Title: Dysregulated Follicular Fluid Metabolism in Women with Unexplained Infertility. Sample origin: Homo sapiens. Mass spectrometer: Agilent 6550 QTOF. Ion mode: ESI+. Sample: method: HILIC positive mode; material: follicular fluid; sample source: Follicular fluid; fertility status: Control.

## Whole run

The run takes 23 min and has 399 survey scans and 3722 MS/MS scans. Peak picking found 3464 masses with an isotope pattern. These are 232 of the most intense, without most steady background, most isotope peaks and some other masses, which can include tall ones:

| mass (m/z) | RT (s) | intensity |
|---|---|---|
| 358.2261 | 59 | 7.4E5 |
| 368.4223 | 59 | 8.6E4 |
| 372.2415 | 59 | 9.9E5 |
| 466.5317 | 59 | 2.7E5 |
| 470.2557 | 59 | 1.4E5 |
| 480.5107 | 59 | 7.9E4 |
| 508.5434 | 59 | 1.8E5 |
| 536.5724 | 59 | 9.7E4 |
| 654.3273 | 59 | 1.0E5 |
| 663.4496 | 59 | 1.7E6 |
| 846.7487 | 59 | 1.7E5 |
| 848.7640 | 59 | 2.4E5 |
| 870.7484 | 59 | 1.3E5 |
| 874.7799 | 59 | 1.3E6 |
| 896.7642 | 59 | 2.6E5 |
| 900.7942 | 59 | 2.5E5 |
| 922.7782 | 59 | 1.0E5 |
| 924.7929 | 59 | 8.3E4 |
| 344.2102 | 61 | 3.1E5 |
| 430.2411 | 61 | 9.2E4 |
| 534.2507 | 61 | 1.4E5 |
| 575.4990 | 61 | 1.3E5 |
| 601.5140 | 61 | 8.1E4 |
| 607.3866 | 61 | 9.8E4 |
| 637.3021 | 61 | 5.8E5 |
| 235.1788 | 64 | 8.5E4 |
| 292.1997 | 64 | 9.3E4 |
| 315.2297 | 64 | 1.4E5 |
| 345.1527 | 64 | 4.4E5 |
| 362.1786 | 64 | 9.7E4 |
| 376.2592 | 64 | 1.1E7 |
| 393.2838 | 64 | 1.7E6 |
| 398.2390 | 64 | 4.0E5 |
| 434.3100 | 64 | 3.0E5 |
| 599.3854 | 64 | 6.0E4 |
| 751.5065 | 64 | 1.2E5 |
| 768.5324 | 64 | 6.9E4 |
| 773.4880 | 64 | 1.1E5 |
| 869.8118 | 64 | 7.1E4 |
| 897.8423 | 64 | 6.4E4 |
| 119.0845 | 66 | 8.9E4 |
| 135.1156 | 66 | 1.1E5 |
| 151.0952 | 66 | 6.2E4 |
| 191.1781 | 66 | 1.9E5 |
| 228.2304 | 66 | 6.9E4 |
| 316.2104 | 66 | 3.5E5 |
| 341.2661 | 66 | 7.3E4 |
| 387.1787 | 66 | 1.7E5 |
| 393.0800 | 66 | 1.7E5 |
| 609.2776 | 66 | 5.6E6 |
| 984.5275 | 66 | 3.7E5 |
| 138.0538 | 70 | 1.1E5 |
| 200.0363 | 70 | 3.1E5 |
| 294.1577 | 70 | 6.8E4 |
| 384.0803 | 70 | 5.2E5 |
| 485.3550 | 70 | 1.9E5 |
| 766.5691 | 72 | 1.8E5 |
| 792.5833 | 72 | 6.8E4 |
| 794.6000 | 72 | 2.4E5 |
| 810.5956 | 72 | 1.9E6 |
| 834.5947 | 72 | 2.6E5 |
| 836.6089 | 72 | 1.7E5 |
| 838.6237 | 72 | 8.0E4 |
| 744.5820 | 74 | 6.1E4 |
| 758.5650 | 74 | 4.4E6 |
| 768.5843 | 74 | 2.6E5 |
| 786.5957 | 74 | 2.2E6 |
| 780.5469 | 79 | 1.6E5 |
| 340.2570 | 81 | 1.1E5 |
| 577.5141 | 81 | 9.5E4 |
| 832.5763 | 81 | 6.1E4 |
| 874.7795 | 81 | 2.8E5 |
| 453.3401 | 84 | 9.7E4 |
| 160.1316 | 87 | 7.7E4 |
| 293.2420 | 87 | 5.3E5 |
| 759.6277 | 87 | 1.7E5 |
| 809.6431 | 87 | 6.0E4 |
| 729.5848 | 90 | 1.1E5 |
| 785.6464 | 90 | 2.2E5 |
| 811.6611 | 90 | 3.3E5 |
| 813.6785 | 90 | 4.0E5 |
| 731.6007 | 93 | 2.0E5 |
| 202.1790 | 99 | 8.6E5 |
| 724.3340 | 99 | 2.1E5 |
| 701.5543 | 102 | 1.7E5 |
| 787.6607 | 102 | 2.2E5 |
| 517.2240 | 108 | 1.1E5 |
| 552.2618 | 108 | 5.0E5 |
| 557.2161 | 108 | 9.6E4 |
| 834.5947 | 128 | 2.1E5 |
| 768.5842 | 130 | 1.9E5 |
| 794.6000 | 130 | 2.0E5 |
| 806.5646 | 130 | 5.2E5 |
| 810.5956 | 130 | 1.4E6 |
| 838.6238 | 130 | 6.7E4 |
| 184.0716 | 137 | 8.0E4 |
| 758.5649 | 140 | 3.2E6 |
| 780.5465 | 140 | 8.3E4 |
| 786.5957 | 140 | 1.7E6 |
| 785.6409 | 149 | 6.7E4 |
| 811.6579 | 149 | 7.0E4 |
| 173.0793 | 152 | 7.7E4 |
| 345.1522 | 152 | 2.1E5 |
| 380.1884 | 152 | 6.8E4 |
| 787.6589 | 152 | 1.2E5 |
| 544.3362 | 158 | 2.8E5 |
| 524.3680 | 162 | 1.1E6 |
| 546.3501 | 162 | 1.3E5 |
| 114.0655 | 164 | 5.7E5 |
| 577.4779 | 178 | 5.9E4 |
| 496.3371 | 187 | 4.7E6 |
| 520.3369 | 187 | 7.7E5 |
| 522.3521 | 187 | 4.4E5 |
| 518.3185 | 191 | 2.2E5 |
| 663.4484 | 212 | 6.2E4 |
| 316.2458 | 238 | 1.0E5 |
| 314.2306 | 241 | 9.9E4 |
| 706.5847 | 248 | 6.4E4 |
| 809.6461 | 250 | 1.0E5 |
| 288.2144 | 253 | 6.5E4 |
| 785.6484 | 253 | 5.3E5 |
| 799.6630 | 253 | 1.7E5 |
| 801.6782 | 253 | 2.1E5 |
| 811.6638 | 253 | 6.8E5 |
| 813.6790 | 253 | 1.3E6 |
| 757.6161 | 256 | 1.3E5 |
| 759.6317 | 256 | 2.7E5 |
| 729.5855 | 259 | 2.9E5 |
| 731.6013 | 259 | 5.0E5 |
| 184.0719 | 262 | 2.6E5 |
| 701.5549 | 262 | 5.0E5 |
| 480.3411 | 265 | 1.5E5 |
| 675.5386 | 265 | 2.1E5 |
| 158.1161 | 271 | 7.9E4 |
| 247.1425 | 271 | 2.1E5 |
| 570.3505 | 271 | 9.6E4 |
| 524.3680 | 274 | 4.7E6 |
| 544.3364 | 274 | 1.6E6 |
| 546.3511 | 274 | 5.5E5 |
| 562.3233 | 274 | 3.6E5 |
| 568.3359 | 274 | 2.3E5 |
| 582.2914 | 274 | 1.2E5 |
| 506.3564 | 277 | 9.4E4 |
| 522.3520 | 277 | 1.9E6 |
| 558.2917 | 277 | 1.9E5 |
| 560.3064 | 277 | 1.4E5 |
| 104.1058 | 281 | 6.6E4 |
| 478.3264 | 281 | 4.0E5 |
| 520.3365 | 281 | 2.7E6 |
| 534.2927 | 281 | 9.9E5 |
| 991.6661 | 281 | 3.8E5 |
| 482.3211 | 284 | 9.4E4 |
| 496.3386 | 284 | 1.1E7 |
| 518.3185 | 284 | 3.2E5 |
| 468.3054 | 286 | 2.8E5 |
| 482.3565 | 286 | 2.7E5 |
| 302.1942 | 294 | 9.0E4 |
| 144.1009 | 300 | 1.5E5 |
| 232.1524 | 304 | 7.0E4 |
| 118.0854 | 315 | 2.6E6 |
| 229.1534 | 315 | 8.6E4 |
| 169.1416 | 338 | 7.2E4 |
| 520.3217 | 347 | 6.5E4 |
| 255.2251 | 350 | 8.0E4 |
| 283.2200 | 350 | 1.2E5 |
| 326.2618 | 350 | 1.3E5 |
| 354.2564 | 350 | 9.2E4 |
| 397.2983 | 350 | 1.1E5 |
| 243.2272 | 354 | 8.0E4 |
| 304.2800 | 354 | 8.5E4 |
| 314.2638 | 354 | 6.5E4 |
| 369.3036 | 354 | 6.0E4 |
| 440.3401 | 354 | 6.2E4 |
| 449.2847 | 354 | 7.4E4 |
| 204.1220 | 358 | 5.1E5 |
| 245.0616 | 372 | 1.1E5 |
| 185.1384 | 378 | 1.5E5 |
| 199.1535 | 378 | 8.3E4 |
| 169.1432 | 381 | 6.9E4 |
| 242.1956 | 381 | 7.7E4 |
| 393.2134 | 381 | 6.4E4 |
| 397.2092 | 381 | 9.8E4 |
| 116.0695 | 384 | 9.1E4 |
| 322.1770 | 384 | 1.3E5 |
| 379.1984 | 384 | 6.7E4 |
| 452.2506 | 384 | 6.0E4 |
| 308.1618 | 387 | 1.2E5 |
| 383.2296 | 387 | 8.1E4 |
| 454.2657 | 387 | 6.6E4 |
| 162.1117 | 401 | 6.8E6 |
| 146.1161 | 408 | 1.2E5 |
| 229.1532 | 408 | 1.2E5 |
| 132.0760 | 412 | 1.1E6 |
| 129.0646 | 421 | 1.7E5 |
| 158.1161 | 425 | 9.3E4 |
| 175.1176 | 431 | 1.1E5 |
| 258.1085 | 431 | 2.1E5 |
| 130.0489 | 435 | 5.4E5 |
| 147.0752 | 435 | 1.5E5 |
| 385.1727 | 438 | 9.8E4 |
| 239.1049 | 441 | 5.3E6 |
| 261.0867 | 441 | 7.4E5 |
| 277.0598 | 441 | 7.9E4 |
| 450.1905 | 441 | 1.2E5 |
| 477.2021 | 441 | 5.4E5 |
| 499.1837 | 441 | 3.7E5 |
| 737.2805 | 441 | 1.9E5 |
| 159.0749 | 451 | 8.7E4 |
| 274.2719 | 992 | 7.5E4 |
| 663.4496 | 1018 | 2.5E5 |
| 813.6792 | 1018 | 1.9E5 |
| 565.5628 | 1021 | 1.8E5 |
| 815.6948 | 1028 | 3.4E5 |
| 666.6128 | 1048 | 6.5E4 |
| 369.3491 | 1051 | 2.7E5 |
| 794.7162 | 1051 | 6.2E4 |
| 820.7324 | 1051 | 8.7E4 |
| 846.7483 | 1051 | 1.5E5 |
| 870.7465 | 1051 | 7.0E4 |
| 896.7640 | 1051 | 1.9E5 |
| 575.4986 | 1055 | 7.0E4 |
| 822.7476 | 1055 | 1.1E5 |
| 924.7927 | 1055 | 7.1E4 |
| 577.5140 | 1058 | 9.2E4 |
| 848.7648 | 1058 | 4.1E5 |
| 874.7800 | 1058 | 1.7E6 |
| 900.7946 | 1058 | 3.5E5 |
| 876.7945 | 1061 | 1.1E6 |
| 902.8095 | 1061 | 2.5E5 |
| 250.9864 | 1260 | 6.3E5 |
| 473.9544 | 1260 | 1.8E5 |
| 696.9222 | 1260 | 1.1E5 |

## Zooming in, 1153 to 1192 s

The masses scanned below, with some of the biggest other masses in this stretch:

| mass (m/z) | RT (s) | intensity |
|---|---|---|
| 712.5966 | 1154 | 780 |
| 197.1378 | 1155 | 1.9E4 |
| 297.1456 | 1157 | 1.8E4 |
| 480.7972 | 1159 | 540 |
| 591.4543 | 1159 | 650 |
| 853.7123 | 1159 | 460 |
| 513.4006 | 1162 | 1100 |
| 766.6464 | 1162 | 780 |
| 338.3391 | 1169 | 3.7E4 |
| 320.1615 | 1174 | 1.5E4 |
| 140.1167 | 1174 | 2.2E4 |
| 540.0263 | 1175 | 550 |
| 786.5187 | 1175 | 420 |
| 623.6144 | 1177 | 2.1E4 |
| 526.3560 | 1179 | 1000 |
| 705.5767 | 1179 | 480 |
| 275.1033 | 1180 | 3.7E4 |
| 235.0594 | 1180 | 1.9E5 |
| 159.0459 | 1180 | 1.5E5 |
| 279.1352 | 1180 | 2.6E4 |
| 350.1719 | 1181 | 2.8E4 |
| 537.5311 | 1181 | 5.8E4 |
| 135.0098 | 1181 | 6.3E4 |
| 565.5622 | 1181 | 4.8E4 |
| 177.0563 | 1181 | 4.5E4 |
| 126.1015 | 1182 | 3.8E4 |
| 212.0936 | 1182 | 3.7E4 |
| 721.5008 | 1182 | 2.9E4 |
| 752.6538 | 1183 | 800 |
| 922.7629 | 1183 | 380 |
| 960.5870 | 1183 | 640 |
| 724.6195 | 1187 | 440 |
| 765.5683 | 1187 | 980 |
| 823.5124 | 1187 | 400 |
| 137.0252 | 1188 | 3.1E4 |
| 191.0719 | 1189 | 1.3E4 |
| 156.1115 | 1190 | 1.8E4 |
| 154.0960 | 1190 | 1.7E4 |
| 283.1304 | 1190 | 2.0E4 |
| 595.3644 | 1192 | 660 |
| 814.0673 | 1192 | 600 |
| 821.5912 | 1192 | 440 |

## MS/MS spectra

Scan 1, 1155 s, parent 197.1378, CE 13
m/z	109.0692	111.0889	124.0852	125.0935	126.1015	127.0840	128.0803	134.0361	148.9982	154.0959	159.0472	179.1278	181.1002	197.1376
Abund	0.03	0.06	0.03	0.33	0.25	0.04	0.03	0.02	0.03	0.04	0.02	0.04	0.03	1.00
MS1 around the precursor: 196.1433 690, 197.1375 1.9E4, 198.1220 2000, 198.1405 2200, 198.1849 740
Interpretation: Ranked ion formulas (unconfirmed): C9H17N4O+, score 0.36. Precursor loses H2O to 179.1278. Fragments with one fitting formula: 154.0959 C7H12N3O+, 128.0803 C5H10N3O+, 126.1015 C6H12N3+.

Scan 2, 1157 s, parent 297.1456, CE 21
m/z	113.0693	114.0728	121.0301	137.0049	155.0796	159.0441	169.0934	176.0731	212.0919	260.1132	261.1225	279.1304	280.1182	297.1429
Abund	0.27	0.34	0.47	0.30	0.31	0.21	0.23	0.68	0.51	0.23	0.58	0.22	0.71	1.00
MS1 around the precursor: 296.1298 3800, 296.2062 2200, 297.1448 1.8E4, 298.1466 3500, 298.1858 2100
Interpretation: Precursor loses NH3 to 280.1182.

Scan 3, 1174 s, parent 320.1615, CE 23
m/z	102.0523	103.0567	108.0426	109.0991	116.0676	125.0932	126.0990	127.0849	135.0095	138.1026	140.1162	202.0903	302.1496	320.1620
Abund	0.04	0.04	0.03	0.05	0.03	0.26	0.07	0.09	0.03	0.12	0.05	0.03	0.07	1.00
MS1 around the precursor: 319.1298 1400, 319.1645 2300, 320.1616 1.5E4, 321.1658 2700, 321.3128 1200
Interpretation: No confident match or formula.

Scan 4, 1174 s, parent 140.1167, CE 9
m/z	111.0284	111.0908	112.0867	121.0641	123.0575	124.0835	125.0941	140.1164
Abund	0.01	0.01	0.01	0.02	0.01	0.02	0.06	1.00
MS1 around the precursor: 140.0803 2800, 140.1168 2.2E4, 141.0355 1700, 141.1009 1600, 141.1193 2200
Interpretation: Precursor loses C2H4 to 112.0867. Fragments with one fitting formula: 111.0908 C6H11N2+.

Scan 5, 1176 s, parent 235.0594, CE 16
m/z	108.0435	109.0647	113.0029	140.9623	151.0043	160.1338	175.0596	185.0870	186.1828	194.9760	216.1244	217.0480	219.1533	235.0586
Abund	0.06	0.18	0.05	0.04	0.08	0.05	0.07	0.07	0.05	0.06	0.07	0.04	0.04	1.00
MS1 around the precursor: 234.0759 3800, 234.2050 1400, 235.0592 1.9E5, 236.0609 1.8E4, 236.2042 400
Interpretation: Precursor loses H2O to 217.0480.

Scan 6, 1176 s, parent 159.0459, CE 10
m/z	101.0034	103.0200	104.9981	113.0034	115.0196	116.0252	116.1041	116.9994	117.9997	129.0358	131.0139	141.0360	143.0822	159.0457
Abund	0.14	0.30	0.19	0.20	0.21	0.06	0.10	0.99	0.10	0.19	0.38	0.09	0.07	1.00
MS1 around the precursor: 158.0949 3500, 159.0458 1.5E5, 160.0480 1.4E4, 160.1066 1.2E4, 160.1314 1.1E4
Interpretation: Precursor loses C2H4 to 131.0139, CH2O to 129.0358, C3H6 to 116.9994, C2H6O to 113.0034.

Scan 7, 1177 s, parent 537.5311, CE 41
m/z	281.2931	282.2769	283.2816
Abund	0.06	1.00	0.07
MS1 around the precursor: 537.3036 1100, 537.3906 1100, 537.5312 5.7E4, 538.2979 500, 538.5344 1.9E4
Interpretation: Tentatively N-[2-(hexadecanoylamino)ethyl]hexadecanamide, CCCCCCCCCCCCCCCC(=O)NCCNC(=O)CCCCCCCCCCCCCCC or a related isomer (C34H68N2O2, [M+H]+). Class: Fatty Acyls.
Annotated peaks:
- 281.2931 C18H37N2+
- 282.2769 C18H36NO+

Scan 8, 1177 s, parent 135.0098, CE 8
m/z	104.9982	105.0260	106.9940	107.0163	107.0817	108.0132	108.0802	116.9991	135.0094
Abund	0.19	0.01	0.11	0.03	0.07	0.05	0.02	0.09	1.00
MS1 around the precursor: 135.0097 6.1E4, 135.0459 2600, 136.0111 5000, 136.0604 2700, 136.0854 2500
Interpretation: Precursor loses H2O to 116.9991.

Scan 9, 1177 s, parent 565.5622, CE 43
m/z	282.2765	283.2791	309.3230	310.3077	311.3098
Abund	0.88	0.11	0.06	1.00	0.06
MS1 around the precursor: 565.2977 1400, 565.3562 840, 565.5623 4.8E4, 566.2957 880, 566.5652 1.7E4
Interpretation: [M+H]+ of C36H72N2O2; probably N-[2-(hexadecanoylamino)ethyl]octadecanamide, CCCCCCCCCCCCCCCCCC(=O)NCCNC(=O)CCCCCCCCCCCCCCC or a near isomer.
Annotated peaks:
- 282.2765 C18H36NO+
- 309.3230 C20H41N2+
- 310.3077 C20H40NO+

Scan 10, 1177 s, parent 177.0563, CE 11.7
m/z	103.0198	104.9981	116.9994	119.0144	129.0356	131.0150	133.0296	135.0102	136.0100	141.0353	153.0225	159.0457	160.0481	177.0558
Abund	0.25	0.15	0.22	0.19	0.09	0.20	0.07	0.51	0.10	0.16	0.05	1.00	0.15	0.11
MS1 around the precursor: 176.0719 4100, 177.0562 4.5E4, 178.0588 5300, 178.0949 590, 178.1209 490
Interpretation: Likely aluminium adduct ion: AlC5H12NO4+.

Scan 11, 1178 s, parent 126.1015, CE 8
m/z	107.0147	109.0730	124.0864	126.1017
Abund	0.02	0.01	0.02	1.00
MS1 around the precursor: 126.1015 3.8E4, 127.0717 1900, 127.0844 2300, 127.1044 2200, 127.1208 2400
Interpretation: C6H12N3+; most likely C6H11N3 as [M+H]+. No structure assigned.

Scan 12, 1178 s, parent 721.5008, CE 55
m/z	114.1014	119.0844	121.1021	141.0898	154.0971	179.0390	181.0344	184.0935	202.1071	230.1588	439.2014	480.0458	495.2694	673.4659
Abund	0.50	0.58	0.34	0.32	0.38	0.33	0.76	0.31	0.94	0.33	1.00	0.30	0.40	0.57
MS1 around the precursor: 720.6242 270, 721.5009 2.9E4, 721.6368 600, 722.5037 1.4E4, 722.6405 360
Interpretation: Fragments with one fitting formula: 141.0898 C8H13O2+, 119.0844 C9H11+, 114.1014 C5H12N3+.

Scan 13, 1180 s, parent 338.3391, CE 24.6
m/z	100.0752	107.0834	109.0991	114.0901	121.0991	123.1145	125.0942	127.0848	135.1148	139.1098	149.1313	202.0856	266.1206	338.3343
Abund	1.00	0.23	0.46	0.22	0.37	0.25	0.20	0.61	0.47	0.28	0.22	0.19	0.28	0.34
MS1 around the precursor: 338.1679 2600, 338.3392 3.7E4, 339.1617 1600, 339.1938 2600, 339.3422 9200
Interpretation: Best ion formula, uncertain: C22H44NO+. This scan alone may not settle the call. Much of the strong signal is not assigned to this ion.

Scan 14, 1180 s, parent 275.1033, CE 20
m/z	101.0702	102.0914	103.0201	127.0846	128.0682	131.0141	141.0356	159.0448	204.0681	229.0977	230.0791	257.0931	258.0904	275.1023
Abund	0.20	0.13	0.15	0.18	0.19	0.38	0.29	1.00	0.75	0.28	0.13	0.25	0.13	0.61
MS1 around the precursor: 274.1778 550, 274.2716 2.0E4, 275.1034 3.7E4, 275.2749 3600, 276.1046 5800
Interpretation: Precursor loses H2O to 257.0931, CH2O2 to 229.0977. Fragments with one fitting formula: 101.0702 C4H9N2O+.

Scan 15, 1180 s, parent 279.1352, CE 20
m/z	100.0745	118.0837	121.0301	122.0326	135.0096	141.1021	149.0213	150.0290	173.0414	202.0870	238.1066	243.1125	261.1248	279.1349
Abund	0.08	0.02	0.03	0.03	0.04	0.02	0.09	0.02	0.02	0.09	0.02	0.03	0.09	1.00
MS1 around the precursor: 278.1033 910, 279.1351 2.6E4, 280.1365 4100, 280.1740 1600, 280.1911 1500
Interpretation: Precursor loses H2O to 261.1248. Fragments with one fitting formula: 100.0745 C5H10NO+.

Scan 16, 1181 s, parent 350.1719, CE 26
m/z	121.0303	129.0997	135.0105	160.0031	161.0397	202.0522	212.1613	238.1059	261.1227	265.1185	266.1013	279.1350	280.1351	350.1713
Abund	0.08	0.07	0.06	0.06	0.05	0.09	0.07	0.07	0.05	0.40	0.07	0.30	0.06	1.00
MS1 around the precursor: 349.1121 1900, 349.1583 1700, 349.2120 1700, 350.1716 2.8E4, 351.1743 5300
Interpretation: Unknown.

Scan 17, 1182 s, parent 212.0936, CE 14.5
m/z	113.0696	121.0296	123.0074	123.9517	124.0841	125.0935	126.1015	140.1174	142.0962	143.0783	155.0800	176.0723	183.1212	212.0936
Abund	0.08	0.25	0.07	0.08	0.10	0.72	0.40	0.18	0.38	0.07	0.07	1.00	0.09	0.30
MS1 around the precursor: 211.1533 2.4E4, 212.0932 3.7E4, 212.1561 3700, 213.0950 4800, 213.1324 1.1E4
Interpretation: Precursor loses 2 H2O to 176.0723. Fragments with one fitting formula: 126.1015 C6H12N3+.

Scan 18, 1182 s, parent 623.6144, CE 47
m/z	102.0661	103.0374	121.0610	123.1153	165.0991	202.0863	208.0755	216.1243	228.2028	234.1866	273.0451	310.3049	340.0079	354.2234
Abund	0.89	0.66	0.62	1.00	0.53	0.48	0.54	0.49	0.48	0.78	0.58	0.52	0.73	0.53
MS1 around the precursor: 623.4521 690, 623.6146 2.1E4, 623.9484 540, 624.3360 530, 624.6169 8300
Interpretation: Fragments with one fitting formula: 123.1153 C9H15+.

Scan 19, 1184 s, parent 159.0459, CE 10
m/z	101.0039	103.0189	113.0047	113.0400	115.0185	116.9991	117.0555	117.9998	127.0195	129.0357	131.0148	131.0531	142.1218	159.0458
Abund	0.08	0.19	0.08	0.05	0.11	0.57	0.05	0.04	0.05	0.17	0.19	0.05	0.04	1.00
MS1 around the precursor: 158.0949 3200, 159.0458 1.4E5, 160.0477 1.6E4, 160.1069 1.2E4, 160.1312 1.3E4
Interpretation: Precursor loses C2H4 to 131.0148, CH2O to 129.0357, C3H6 to 116.9991, C2H6O to 113.0047.

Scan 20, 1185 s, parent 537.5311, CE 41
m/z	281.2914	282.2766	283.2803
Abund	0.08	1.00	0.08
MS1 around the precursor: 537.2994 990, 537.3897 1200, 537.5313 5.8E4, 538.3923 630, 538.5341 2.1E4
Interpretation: Tentatively N-[2-(hexadecanoylamino)ethyl]hexadecanamide, CCCCCCCCCCCCCCCC(=O)NCCNC(=O)CCCCCCCCCCCCCCC or a related isomer (C34H68N2O2, [M+H]+). Class: Fatty Acyls.
Annotated peaks:
- 282.2766 C18H36NO+

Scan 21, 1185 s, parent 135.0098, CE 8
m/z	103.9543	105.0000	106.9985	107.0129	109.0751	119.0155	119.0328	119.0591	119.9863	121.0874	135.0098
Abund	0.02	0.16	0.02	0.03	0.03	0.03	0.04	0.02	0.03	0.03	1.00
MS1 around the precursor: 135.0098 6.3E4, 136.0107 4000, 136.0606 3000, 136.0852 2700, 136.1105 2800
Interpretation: Ranked ion formulas (unconfirmed): C4H7O3S+, score 0.28. Precursor loses CH2O to 105.0000.

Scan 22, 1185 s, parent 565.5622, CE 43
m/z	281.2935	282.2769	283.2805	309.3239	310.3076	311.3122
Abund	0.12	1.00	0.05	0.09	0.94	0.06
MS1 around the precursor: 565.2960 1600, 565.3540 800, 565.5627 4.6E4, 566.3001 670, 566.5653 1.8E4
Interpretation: [M+H]+ of C36H72N2O2; probably N-[2-(hexadecanoylamino)ethyl]octadecanamide, CCCCCCCCCCCCCCCCCC(=O)NCCNC(=O)CCCCCCCCCCCCCCC or a near isomer.
Annotated peaks:
- 281.2935 C18H37N2+
- 282.2769 C18H36NO+
- 309.3239 C20H41N2+
- 310.3076 C20H40NO+

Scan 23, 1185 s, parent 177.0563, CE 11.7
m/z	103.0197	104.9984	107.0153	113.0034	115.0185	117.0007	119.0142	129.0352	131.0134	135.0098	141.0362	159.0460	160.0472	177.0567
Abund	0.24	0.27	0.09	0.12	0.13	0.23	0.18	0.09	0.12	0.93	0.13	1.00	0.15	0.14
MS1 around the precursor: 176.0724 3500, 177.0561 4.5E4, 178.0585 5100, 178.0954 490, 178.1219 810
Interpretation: Likely aluminium adduct ion: AlC5H12NO4+.

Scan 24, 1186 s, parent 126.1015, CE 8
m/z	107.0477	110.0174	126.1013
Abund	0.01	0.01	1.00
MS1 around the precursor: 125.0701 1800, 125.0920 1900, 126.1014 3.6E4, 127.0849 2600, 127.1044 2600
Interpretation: Best ion formula, uncertain: C6H12N3+. This scan alone may not settle the call.

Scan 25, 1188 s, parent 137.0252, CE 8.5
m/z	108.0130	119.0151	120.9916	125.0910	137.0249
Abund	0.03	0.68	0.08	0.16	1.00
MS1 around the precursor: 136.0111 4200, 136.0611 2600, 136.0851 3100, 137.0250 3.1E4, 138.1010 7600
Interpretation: C4H9O3S+; most likely C4H8O3S as [M+H]+. No structure assigned.
Annotated peaks:
- 119.0151 C4H7O2S+ (H2O lost)
- 137.0249 C4H9O3S+ precursor

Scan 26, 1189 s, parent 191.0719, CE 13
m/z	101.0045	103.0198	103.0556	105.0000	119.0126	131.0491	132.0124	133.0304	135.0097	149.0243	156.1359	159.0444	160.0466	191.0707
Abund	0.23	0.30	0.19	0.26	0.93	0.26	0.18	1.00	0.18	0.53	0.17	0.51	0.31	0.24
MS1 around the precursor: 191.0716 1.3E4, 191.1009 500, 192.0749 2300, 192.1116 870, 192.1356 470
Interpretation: Precursor loses C3H6 to 149.0243, C4H8 to 135.0097.

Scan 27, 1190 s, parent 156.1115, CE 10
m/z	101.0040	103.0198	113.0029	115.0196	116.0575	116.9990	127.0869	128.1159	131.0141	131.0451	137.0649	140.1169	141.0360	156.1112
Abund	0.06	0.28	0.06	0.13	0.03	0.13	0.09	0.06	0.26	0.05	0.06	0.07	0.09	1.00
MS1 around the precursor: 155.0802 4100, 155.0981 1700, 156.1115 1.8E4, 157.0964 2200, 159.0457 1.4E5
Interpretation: Precursor loses CO to 128.1159. Fragments with one fitting formula: 140.1169 C7H14N3+.

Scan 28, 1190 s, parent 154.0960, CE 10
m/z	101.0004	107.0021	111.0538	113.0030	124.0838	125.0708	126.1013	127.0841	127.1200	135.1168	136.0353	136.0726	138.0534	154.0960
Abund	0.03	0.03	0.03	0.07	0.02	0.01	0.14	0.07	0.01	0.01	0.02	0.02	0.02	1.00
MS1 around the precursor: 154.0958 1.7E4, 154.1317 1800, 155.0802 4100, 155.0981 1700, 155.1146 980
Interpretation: Precursor loses HCN to 127.0841, CO to 126.1013. Fragments with one fitting formula: 126.1013 C6H12N3+.

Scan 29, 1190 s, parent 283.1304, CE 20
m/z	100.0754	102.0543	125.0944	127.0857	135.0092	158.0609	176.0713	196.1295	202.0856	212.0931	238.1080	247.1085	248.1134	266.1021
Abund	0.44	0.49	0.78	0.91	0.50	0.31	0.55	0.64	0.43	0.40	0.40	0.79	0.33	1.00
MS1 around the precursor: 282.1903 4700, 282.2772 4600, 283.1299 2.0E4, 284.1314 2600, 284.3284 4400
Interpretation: Best ion formula, uncertain: C10H23N2O5S+. This scan alone may not settle the call.

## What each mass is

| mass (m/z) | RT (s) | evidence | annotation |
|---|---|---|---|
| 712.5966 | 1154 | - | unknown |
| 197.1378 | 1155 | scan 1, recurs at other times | unknown (perhaps background, or a peak's tail) |
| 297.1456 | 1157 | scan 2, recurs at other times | unknown (perhaps background, or a peak's tail) |
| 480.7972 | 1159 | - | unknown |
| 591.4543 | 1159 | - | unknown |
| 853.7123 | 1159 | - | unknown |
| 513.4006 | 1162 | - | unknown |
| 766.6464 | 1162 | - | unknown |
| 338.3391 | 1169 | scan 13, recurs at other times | tentatively C22H44NO+ (the spectrum may be mixed) (perhaps background, or a peak's tail) |
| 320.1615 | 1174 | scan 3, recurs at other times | unknown (perhaps background, or a peak's tail) |
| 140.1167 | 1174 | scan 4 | unknown |
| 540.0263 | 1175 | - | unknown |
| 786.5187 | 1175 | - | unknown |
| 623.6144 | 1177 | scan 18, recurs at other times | unknown (perhaps background, or a peak's tail) |
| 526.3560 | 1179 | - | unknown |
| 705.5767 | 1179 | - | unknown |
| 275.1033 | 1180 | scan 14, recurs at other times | unknown (perhaps background, or a peak's tail) |
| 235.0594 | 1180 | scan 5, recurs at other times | unknown (perhaps background, or a peak's tail) |
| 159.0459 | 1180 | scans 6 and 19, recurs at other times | unknown (perhaps background, or a peak's tail) |
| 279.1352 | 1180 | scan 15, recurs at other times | unknown (perhaps background, or a peak's tail) |
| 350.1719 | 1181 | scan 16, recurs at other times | unknown (perhaps background, or a peak's tail) |
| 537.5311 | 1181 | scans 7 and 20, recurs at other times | tentatively N-[2-(hexadecanoylamino)ethyl]hexadecanamide or an isomer, C34H68N2O2 [M+H]+, usually a lab contaminant (perhaps background, or a peak's tail) |
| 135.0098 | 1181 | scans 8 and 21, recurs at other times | unknown (perhaps background, or a peak's tail) |
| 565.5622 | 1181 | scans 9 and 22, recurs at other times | likely N-[2-(hexadecanoylamino)ethyl]octadecanamide or an isomer, C36H72N2O2 [M+H]+, usually a lab contaminant (perhaps background, or a peak's tail) |
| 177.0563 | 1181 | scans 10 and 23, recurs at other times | probably an aluminium adduct ion (perhaps background, or a peak's tail) |
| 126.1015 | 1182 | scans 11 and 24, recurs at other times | probably C6H11N3 [M+H]+ (perhaps background, or a peak's tail) |
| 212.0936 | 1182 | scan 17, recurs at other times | unknown (perhaps background, or a peak's tail) |
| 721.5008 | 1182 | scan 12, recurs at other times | unknown (perhaps background, or a peak's tail) |
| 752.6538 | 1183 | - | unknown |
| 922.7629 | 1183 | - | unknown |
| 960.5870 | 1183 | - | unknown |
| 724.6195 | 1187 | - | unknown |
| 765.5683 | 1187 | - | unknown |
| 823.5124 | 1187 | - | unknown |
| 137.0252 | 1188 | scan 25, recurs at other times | probably C4H8O3S [M+H]+ (perhaps background, or a peak's tail) |
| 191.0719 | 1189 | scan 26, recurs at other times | unknown (perhaps background, or a peak's tail) |
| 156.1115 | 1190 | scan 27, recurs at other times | unknown (perhaps background, or a peak's tail) |
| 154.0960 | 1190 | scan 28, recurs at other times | unknown (perhaps background, or a peak's tail) |
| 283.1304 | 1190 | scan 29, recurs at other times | tentatively C10H23N2O5S+ (perhaps background, or a peak's tail) |
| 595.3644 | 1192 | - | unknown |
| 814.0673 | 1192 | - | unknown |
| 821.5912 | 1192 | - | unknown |